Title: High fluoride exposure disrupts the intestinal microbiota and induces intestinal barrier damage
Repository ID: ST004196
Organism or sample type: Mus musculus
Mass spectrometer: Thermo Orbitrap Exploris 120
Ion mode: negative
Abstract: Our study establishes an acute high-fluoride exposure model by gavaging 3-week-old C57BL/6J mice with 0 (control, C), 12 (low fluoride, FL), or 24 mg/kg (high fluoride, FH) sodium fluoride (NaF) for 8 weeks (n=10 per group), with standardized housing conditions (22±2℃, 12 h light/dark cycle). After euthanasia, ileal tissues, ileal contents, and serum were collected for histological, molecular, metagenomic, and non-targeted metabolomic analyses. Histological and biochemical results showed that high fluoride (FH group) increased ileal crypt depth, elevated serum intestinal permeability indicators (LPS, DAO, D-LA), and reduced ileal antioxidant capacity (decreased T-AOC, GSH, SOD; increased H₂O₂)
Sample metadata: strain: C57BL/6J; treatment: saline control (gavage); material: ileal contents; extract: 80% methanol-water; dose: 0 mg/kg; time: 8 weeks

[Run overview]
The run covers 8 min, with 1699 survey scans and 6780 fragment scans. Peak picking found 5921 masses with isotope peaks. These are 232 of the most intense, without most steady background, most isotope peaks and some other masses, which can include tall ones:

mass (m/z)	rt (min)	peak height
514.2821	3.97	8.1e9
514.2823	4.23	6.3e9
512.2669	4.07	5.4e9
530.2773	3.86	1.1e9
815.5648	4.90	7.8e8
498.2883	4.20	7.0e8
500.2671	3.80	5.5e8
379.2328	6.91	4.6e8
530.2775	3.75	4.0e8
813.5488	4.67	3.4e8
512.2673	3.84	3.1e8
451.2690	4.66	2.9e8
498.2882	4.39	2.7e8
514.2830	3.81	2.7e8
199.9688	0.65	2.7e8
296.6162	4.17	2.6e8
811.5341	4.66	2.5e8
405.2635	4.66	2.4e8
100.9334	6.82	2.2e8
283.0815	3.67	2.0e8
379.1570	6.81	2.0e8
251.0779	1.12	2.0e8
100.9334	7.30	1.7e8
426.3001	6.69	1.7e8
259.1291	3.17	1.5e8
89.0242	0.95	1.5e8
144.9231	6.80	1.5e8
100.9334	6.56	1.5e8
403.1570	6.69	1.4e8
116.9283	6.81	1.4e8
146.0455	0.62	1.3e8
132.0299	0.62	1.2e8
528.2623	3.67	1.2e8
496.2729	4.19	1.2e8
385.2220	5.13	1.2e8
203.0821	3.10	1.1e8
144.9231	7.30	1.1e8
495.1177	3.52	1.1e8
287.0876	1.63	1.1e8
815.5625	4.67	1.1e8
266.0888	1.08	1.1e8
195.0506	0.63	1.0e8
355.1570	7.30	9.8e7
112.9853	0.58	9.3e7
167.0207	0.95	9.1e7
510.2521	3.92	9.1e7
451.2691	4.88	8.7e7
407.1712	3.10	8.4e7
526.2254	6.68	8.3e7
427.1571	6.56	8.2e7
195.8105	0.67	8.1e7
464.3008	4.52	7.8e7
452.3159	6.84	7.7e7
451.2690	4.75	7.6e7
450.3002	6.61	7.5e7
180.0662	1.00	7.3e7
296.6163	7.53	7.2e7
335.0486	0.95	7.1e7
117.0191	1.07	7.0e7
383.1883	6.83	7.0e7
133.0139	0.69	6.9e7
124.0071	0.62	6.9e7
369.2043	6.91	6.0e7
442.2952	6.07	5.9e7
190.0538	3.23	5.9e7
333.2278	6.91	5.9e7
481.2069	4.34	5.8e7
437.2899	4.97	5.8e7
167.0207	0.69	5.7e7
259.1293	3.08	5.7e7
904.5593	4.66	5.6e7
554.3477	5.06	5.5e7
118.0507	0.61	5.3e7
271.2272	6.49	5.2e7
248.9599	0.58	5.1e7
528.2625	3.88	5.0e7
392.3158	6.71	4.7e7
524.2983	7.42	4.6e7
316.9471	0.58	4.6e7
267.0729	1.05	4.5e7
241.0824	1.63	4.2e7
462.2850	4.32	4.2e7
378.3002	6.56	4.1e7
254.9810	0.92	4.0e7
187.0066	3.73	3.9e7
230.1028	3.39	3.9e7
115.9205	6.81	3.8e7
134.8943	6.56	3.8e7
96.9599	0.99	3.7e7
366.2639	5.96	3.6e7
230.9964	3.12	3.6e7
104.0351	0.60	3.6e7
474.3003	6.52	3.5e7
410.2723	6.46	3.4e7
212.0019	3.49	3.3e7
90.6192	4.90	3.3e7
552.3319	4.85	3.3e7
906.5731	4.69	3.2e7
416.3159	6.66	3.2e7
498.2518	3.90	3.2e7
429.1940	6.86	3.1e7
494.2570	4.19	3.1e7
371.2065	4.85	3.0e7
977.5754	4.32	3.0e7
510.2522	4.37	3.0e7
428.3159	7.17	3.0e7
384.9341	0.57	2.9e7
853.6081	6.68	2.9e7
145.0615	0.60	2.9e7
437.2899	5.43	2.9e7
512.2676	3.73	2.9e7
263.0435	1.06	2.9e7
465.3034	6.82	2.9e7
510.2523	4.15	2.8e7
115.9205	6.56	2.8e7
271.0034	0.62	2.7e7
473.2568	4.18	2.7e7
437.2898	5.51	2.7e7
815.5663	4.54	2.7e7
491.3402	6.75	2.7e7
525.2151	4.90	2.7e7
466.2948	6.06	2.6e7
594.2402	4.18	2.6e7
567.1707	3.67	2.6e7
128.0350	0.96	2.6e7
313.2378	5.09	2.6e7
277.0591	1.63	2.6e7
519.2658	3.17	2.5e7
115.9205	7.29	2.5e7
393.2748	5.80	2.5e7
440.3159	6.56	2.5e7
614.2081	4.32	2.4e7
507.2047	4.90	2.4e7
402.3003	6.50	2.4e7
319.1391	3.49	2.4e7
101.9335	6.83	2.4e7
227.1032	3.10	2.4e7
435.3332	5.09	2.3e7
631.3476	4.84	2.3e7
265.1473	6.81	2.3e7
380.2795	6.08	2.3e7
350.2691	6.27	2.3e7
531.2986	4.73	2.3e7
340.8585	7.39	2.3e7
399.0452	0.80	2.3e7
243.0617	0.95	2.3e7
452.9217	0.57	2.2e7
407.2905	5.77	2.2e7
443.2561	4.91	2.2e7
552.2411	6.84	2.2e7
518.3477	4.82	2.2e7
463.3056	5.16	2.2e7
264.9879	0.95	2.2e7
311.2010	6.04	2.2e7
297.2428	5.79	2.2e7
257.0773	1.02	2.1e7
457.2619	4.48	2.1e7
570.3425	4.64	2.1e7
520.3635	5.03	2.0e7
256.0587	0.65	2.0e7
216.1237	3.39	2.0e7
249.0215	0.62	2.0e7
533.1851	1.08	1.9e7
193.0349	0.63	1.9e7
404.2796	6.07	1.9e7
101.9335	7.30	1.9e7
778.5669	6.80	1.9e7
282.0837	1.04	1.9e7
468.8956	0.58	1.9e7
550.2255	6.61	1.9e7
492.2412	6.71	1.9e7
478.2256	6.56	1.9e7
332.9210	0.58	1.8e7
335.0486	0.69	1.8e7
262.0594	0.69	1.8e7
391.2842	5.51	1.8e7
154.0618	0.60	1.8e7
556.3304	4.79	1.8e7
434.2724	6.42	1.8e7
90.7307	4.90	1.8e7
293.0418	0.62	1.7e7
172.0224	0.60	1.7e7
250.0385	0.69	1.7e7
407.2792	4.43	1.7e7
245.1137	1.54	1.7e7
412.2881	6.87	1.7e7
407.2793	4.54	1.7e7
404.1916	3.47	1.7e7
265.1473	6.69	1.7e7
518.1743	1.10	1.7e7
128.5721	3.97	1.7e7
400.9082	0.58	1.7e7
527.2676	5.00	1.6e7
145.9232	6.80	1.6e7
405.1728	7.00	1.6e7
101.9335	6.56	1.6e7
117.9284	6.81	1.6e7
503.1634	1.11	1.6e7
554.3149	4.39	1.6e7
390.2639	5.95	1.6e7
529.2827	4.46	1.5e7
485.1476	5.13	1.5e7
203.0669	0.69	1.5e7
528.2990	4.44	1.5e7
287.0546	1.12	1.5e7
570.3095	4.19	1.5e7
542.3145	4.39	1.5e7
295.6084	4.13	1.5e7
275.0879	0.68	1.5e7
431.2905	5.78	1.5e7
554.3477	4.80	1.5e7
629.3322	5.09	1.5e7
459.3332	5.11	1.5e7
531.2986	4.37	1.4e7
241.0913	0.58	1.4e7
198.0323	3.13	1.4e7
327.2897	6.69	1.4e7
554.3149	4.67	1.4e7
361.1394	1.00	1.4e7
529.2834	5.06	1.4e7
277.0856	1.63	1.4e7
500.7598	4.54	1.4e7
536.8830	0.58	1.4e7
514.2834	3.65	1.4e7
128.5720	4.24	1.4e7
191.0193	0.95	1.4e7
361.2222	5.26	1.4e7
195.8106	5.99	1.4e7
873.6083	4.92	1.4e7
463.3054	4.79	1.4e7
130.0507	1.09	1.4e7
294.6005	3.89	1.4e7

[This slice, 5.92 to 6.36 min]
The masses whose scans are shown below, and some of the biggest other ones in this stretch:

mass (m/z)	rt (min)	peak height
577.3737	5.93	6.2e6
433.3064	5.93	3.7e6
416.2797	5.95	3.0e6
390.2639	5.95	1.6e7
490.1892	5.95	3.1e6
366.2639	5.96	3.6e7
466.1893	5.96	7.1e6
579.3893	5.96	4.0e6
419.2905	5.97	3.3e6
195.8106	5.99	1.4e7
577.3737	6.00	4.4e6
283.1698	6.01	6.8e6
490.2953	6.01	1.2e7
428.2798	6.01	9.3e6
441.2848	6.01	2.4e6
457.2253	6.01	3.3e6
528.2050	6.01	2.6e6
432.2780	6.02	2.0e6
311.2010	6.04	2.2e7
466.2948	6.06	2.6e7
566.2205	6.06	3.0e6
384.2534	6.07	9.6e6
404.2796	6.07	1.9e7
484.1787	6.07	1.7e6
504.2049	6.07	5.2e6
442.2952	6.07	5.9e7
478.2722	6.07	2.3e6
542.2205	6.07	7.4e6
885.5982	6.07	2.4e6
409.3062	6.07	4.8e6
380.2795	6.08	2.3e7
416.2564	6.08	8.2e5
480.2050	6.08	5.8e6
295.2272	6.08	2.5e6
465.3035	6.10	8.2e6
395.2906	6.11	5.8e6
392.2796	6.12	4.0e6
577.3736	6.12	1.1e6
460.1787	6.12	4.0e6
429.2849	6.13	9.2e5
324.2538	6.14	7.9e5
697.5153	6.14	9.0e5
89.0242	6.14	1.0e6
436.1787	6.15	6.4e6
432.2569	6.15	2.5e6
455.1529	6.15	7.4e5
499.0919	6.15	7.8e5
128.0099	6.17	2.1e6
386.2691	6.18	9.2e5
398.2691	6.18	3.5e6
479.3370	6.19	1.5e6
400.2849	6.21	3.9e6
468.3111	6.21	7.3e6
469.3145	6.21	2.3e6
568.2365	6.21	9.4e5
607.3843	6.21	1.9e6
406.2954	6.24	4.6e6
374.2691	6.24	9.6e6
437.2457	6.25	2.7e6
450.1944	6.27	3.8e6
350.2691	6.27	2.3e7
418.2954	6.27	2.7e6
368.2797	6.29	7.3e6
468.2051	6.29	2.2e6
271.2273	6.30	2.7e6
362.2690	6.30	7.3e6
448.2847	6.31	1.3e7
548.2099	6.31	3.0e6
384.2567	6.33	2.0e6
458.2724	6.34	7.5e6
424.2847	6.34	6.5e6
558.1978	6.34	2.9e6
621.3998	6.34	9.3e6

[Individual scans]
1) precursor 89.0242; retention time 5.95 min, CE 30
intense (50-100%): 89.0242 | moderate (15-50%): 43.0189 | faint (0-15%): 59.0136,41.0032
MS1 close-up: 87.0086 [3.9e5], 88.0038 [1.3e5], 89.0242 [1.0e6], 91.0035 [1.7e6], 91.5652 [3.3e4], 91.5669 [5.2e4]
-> Composition C3H5O3-; not identified further. Possibly formed in the source.
Peak formulas, by exact mass:
41.0032 C2HO-
43.0189 C2H3O-
59.0136 C2H3O2-
89.0242 C3H5O3- precursor

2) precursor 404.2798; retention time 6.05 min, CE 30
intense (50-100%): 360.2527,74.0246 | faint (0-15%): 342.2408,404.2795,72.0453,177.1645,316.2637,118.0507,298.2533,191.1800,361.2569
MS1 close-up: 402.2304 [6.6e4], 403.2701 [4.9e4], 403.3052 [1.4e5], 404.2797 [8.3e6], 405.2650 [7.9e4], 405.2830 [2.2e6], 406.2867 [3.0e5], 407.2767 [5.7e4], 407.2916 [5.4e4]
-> Composition C24H38NO4-; not identified further. Class: Carboxylic acids and derivatives.
Peak formulas, by exact mass:
72.0453 C3H6NO-
74.0246 C2H4NO2-
118.0507 C4H8NO3-
177.1645 C13H21-
298.2533 C21H32N-
316.2637 C21H34NO-
360.2527 C22H34NO3-
404.2795 C24H38NO4- precursor

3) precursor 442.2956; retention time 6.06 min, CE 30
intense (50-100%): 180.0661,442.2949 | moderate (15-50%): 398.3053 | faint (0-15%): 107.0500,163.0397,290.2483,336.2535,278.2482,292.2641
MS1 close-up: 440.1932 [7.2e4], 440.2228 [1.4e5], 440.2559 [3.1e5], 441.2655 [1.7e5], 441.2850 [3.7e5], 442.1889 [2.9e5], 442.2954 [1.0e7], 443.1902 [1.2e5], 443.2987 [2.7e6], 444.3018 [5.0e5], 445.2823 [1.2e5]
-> Composition C27H40NO4-; not identified further. Class: Carboxylic acids and derivatives.
Peak formulas, by exact mass:
107.0500 C7H7O-
163.0397 C9H7O3-
180.0661 C9H10NO3-
290.2483 C19H32NO-
398.3053 C26H40NO2-
442.2949 C27H40NO4- precursor

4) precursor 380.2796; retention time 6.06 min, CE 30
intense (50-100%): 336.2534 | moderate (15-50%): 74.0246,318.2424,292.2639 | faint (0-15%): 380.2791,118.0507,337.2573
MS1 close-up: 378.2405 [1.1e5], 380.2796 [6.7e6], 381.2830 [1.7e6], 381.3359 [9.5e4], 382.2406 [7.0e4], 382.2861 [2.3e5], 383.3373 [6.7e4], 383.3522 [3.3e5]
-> Composition C22H38NO4-; not identified further. Class: Carboxylic acids and derivatives. Possibly formed in the source.
Peak formulas, by exact mass:
74.0246 C2H4NO2-
292.2639 C19H34NO-
318.2424 C20H32NO2-
336.2534 C20H34NO3-
380.2791 C22H38NO4- precursor

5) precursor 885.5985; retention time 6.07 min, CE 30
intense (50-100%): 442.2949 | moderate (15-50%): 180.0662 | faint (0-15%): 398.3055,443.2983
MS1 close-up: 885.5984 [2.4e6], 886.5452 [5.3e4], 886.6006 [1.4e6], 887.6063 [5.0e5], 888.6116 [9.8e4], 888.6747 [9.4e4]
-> Comes out with scan 3, and the two masses fit one molecule, C27H41NO4, as [M-H]- there and [2M-H]- here. The ion is then C54H81N2O8-.
Peak formulas, by exact mass:
180.0662 C9H10NO3-
398.3055 C26H40NO2-
442.2949 C27H40NO4-

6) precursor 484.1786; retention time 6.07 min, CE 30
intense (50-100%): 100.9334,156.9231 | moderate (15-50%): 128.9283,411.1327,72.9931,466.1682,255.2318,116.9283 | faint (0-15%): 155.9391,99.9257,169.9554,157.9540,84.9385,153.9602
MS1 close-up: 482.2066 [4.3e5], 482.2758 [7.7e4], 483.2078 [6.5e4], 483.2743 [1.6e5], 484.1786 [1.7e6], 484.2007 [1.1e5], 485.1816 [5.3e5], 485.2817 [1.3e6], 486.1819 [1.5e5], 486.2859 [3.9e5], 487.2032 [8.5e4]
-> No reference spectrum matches. Formula: undetermined. Neutral losses: H2O to 466.1682.

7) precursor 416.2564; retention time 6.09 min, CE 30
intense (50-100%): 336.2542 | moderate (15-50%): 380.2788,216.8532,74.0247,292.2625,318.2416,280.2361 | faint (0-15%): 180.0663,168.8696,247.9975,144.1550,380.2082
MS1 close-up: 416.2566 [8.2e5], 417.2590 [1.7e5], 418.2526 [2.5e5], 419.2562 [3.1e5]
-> C22H39ClNO4-; most likely C22H39NO4 as [M+Cl]-. No structure assigned.
Peak formulas, by exact mass:
74.0247 C2H4NO2-
180.0663 C9H10NO3-
336.2542 C20H34NO3-
380.2788 C22H38NO4-

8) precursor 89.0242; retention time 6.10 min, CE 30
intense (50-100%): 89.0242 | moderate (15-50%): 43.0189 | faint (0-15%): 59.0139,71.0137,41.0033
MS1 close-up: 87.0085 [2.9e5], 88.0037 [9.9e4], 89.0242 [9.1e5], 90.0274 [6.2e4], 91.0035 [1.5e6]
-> Composition C3H5O3-; not identified further.
Peak formulas, by exact mass:
41.0033 C2HO-
43.0189 C2H3O-
59.0139 C2H3O2-
71.0137 C3H3O2-
89.0242 C3H5O3- precursor

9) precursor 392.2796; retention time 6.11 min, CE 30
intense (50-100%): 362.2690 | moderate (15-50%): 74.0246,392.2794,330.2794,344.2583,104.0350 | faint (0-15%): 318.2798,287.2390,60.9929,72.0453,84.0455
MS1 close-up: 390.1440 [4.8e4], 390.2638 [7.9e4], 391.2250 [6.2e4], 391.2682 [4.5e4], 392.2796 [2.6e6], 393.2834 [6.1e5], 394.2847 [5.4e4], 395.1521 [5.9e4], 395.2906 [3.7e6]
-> C23H38NO4-; most likely C23H39NO4 as [M-H]-. No structure assigned. Class: Carboxylic acids and derivatives.
Peak formulas, by exact mass:
74.0246 C2H4NO2-
104.0350 C3H6NO3-
318.2798 C21H36NO-
330.2794 C22H36NO-
344.2583 C22H34NO2-
362.2690 C22H36NO3-
392.2794 C23H38NO4- precursor

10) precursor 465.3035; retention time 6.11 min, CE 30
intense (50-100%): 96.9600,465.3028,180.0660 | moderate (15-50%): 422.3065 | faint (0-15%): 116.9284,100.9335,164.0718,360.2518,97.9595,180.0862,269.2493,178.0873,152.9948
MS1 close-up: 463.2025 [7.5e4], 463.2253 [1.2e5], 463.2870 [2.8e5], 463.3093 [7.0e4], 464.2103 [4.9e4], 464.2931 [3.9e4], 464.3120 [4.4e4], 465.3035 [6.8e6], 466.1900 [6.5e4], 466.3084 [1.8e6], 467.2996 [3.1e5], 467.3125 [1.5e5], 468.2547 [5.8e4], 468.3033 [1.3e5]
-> cholesterol sulfate, CC(C)CCCC(C)C1CCC2C3CC=C4CC(OS(=O)(=O)O)CCC4(C)C3CCC12C or a close isomer (C27H46O4S, [M-H]-). Class: Steroids and steroid derivatives.
Peak formulas, by exact mass:
96.9600 HO4S-
465.3028 C27H45O4S- precursor
Ranked candidates for C27H46O4S [M-H]-:
cholesterol sulfate, CC(C)CCCC(C)C1CCC2C3CC=C4CC(OS(=O)(=O)O)CCC4(C)C3CCC12C (43%)
CCC(C)CCC(C)C1CCC2C3CC=C4CC(OS(=O)(=O)O)CCC4(C)C3CCC12C (in silico) (3%)
other (54%)

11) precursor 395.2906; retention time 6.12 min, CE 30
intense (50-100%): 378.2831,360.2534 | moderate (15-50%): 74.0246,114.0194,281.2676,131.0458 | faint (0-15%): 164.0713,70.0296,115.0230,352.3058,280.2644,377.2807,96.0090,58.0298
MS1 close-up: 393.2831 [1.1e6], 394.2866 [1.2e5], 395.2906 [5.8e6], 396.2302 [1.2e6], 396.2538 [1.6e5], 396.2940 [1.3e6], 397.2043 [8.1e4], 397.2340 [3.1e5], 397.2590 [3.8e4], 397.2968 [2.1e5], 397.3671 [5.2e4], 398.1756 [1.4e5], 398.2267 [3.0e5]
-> Tentative composition C22H39N2O4-.
Peak formulas, by exact mass:
58.0298 C2H4NO-
70.0296 C3H4NO-
74.0246 C2H4NO2-
96.0090 C4H2NO2-
114.0194 C4H4NO3-
131.0458 C4H7N2O3-
164.0713 C9H10NO2-
280.2644 C18H34NO-
360.2534 C22H34NO3-
377.2807 C22H37N2O3-

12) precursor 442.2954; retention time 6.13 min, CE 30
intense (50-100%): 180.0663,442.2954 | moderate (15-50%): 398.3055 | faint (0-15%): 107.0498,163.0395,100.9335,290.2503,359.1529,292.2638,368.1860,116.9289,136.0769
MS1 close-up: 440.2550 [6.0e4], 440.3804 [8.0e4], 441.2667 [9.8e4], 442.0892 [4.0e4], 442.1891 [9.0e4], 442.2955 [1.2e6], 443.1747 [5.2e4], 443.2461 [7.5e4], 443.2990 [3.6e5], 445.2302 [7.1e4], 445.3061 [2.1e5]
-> Composition C27H40NO4-; not identified further. Class: Carboxylic acids and derivatives.
Peak formulas, by exact mass:
107.0498 C7H7O-
163.0395 C9H7O3-
180.0663 C9H10NO3-
398.3055 C26H40NO2-
442.2954 C27H40NO4- precursor

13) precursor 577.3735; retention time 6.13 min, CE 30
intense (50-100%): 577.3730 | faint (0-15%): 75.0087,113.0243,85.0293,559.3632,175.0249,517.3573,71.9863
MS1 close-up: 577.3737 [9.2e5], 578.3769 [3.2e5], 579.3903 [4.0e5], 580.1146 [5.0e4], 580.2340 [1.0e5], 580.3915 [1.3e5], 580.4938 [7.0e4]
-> C33H53O8-; most likely C33H54O8 as [M-H]-. No structure assigned. Class: Steroids and steroid derivatives.
Peak formulas, by exact mass:
75.0087 C2H3O3-
85.0293 C4H5O2-
113.0243 C5H5O3-
175.0249 C6H7O6-
559.3632 C33H51O7-
577.3730 C33H53O8- precursor
Ranked candidates for C33H54O8 [M-H]-:
CC(C)CC(=O)CC(C)C1CCC2C3CCC4CC(OC5OC(C(=O)O)C(O)C(O)C5O)CCC4(C)C3CCC12C (5%)
CC(CCCC(C)(C)O)C1CCC2C3CC=C4CC(OC5OC(C(=O)O)C(O)C(O)C5O)CCC4(C)C3CCC12C (in silico) (5%)
other (90%)

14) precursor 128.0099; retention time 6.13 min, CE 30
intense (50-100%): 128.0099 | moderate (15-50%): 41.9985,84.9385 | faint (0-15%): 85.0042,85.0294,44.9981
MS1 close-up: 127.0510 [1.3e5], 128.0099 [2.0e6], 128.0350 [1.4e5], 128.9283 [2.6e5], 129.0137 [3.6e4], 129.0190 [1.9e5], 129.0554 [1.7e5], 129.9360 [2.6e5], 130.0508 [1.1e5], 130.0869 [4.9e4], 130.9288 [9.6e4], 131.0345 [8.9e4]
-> Composition C3H2N3O3-; not identified further.
Peak formulas, by exact mass:
41.9985 CNO-
85.0042 C2HN2O2-
128.0099 C3H2N3O3- precursor

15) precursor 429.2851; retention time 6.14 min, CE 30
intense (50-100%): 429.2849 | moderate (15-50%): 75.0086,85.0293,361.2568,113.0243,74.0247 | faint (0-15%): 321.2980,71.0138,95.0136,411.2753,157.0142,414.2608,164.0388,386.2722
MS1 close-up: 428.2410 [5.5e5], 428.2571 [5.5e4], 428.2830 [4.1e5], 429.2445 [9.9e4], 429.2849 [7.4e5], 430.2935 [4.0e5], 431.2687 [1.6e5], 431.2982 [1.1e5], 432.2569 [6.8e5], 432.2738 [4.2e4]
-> C23H41O7-; most likely C23H42O7 as [M-H]-. No structure assigned.
Peak formulas, by exact mass:
71.0138 C3H3O2-
75.0086 C2H3O3-
85.0293 C4H5O2-
95.0136 C5H3O2-
113.0243 C5H5O3-
157.0142 C6H5O5-
411.2753 C23H39O6-
429.2849 C23H41O7- precursor

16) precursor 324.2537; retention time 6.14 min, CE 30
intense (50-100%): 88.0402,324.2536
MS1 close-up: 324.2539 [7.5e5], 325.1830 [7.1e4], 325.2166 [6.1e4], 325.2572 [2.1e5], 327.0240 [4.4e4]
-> Tentatively the lipid FA 16:1 amide of alanine (C19H35NO3, [M-H]-).
Peak formulas, by exact mass:
88.0402 C3H6NO2-
324.2536 C19H34NO3- precursor

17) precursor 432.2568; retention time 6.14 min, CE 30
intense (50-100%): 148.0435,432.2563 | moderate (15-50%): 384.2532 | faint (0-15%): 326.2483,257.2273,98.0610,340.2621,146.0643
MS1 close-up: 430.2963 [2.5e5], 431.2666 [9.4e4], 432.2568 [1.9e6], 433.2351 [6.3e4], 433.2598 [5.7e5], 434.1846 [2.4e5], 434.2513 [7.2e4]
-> C25H38NO3S-; most likely C25H39NO3S as [M-H]-. No structure assigned. Class: Carboxylic acids and derivatives.
Peak formulas, by exact mass:
148.0435 C5H10NO2S-
257.2273 C19H29-
326.2483 C22H32NO-
384.2532 C24H34NO3-
432.2563 C25H38NO3S- precursor

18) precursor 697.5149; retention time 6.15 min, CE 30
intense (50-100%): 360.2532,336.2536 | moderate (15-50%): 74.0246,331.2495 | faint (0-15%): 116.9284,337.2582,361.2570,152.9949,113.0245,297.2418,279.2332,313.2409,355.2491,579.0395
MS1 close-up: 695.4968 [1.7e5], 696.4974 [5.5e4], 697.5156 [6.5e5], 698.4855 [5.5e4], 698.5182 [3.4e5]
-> Tentative composition C42H69N2O6-. This ion alone may not settle the call.
Peak formulas, by exact mass:
74.0246 C2H4NO2-
336.2536 C20H34NO3-
360.2532 C22H34NO3-

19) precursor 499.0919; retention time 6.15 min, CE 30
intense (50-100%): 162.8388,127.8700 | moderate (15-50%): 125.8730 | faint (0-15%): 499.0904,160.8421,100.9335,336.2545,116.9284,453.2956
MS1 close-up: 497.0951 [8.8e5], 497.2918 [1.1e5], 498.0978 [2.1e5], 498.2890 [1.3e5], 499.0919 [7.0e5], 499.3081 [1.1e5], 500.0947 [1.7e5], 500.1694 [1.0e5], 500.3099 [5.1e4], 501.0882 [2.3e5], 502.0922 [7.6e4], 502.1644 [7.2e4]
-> Reads as inorganic or metal-containing ion.

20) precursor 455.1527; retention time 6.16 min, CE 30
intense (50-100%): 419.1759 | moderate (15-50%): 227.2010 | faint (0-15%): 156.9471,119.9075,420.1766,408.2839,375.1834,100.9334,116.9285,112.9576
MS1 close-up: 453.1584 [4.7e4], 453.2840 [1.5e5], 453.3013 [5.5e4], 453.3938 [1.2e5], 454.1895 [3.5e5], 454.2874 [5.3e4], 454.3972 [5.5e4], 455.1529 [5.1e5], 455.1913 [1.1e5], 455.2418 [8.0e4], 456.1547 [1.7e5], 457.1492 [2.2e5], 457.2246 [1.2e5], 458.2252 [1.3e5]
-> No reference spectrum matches. Tentative formulas, best first: C15H32ClO13-, score 0.29. Neutral losses: HCl to 419.1759.

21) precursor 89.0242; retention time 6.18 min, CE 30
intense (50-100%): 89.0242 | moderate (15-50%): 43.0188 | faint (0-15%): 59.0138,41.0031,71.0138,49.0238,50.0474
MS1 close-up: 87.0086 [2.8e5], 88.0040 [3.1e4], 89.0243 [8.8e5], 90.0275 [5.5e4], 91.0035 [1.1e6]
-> Composition C3H5O3-; not identified further.
Peak formulas, by exact mass:
41.0031 C2HO-
43.0188 C2H3O-
59.0138 C2H3O2-
71.0138 C3H3O2-
89.0242 C3H5O3- precursor

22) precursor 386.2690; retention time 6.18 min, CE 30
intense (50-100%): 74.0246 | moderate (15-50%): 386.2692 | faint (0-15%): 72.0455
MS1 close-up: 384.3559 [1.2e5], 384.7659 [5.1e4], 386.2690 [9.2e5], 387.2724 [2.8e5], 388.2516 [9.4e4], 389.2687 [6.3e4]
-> Tentatively the lipid FA 22:5 amide of glycine (C24H37NO3, [M-H]-).
Peak formulas, by exact mass:
74.0246 C2H4NO2-
386.2692 C24H36NO3- precursor

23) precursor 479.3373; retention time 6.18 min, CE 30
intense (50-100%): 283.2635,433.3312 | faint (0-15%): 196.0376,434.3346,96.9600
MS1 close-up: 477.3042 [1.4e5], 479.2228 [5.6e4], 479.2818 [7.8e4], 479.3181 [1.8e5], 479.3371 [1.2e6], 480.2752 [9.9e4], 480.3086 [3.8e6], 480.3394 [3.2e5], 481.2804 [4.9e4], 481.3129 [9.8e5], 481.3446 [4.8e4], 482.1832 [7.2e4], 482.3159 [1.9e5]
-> Tentative composition C28H47O6-.
Peak formulas, by exact mass:
283.2635 C18H35O2-
433.3312 C27H45O4-

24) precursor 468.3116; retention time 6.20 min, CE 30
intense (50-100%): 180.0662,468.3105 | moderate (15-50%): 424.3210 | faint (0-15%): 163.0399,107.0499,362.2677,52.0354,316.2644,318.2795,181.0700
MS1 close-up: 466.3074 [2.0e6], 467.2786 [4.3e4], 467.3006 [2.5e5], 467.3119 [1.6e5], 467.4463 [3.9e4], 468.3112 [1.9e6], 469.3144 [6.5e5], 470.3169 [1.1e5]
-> C29H42NO4-; most likely C29H43NO4 as [M-H]-. No structure assigned. Class: Carboxylic acids and derivatives.
Peak formulas, by exact mass:
107.0499 C7H7O-
163.0399 C9H7O3-
180.0662 C9H10NO3-
424.3210 C28H42NO2-
468.3105 C29H42NO4- precursor

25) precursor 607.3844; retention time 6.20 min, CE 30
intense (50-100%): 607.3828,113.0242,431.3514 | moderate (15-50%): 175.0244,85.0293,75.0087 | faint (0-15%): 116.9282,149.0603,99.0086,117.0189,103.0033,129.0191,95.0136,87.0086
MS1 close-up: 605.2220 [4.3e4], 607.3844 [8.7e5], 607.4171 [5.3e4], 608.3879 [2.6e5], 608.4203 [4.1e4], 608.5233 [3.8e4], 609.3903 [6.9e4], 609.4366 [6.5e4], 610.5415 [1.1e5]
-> Composition C34H55O9-; not identified further.
Peak formulas, by exact mass:
75.0087 C2H3O3-
85.0293 C4H5O2-
87.0086 C3H3O3-
95.0136 C5H3O2-
99.0086 C4H3O3-
103.0033 C3H3O4-
113.0242 C5H5O3-
117.0189 C4H5O4-
129.0191 C5H5O4-
149.0603 C9H9O2-
175.0244 C6H7O6-
431.3514 C28H47O3-
607.3828 C34H55O9- precursor

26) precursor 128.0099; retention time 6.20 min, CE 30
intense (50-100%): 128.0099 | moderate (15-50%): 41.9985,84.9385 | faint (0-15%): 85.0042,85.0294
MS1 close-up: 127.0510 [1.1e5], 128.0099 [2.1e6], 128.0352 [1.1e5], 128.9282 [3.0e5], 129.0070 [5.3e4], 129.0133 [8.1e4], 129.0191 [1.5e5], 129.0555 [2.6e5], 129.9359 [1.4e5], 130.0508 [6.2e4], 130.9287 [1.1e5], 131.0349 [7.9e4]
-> Composition C3H2N3O3-; not identified further.
Peak formulas, by exact mass:
41.9985 CNO-
85.0042 C2HN2O2-
128.0099 C3H2N3O3- precursor

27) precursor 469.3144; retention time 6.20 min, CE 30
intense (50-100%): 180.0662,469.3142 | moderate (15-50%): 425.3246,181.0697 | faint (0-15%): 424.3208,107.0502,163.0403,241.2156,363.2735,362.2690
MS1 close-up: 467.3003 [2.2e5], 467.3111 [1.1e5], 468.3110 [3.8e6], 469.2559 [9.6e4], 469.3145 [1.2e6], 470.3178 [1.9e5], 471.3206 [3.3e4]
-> C29H42NO4-; most likely C29H43NO4 as [M-H]-. No structure assigned. Class: Carboxylic acids and derivatives. What was isolated is the M+1 isotope of that ion.

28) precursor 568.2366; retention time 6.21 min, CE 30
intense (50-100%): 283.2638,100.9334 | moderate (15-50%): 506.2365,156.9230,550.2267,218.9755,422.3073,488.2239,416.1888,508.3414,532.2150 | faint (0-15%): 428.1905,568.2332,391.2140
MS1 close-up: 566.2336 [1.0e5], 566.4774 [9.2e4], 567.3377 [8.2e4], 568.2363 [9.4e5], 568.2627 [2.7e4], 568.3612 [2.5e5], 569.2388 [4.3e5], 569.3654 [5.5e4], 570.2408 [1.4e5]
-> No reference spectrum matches. Formula: undetermined. Neutral losses: H2O to 550.2267, 2 H2O to 532.2150.

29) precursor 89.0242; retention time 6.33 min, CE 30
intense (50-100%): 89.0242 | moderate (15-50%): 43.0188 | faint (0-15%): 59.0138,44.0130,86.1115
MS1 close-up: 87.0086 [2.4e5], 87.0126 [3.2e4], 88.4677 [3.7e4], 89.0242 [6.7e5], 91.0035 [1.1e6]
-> Composition C3H5O3-; not identified further.
Peak formulas, by exact mass:
43.0188 C2H3O-
59.0138 C2H3O2-
89.0242 C3H5O3- precursor

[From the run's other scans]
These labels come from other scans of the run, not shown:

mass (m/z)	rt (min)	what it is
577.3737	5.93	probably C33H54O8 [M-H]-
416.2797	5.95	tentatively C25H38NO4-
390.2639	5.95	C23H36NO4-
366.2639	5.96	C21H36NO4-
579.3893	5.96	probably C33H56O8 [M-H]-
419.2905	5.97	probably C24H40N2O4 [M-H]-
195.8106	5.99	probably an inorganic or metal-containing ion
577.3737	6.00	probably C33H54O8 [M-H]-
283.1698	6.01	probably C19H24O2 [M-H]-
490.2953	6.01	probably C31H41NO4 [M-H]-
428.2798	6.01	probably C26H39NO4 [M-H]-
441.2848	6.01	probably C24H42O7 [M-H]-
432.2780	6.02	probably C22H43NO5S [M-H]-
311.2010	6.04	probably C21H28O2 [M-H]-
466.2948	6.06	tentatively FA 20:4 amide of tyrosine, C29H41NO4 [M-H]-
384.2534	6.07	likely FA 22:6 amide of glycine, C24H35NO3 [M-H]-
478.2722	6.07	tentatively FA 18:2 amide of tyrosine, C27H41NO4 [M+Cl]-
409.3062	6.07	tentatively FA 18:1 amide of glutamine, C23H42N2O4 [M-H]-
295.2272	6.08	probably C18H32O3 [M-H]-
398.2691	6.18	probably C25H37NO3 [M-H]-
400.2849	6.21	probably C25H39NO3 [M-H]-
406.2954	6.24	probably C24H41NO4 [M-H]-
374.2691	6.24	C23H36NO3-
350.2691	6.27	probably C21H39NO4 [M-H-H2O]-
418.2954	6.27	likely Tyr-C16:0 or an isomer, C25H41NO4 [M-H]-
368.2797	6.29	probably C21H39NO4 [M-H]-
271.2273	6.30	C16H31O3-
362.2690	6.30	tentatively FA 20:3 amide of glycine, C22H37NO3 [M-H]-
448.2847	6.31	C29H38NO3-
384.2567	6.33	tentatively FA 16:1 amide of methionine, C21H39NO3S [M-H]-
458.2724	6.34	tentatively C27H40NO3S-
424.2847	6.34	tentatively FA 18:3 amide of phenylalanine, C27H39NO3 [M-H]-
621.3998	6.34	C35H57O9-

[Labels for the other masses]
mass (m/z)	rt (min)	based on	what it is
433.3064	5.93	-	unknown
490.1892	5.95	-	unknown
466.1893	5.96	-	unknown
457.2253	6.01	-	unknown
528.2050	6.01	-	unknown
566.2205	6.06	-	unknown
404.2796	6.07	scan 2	C24H38NO4-
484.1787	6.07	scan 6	unknown
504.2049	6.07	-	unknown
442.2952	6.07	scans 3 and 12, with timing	probably [M-H]- of the molecule that gives 478.2722 (tentatively FA 18:2 amide of tyrosine)
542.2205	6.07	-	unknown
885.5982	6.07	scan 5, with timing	probably [2M-H]- of the molecule that gives 478.2722 (tentatively FA 18:2 amide of tyrosine)
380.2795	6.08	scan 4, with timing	probably [M-H]- of the molecule that gives 416.2564 (C22H39NO4)
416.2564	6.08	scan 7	probably C22H39NO4 [M+Cl]-
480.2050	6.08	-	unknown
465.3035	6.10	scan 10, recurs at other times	cholesterol sulfate or an isomer, C27H46O4S [M-H]- (perhaps background, or a peak's tail)
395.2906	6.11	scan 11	tentatively C22H39N2O4-
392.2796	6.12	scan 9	probably C23H39NO4 [M-H]-
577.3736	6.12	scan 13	probably C33H54O8 [M-H]-
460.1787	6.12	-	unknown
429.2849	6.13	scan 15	probably C23H42O7 [M-H]-
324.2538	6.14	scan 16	tentatively FA 16:1 amide of alanine, C19H35NO3 [M-H]-
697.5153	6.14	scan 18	tentatively C42H69N2O6-
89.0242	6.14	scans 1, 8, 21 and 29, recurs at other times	C3H5O3- (perhaps background, or a peak's tail)
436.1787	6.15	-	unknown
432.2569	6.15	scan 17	probably C25H39NO3S [M-H]-
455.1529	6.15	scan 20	unknown
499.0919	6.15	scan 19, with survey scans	probably an isotope peak of 497.0952
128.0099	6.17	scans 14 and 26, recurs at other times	C3H2N3O3- (perhaps background, or a peak's tail)
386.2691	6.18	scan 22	tentatively FA 22:5 amide of glycine, C24H37NO3 [M-H]-
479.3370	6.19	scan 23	tentatively C28H47O6-
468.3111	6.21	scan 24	probably C29H43NO4 [M-H]-
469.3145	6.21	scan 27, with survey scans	probably an isotope peak of 468.3111
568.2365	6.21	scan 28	unknown
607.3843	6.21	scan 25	C34H55O9-
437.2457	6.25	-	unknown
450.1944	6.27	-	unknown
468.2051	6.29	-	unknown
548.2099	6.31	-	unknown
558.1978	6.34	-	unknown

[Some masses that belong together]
- At 6.07 min, 3 masses probably come from one molecule, tentatively FA 18:2 amide of tyrosine (C27H41NO4): 478.2722 [M+Cl]-, 442.2952 [M-H]- and 885.5982 [2M-H]-.
- At 6.08 min, 2 masses probably come from one molecule, C22H39NO4: 416.2564 [M+Cl]- and 380.2795 [M-H]-.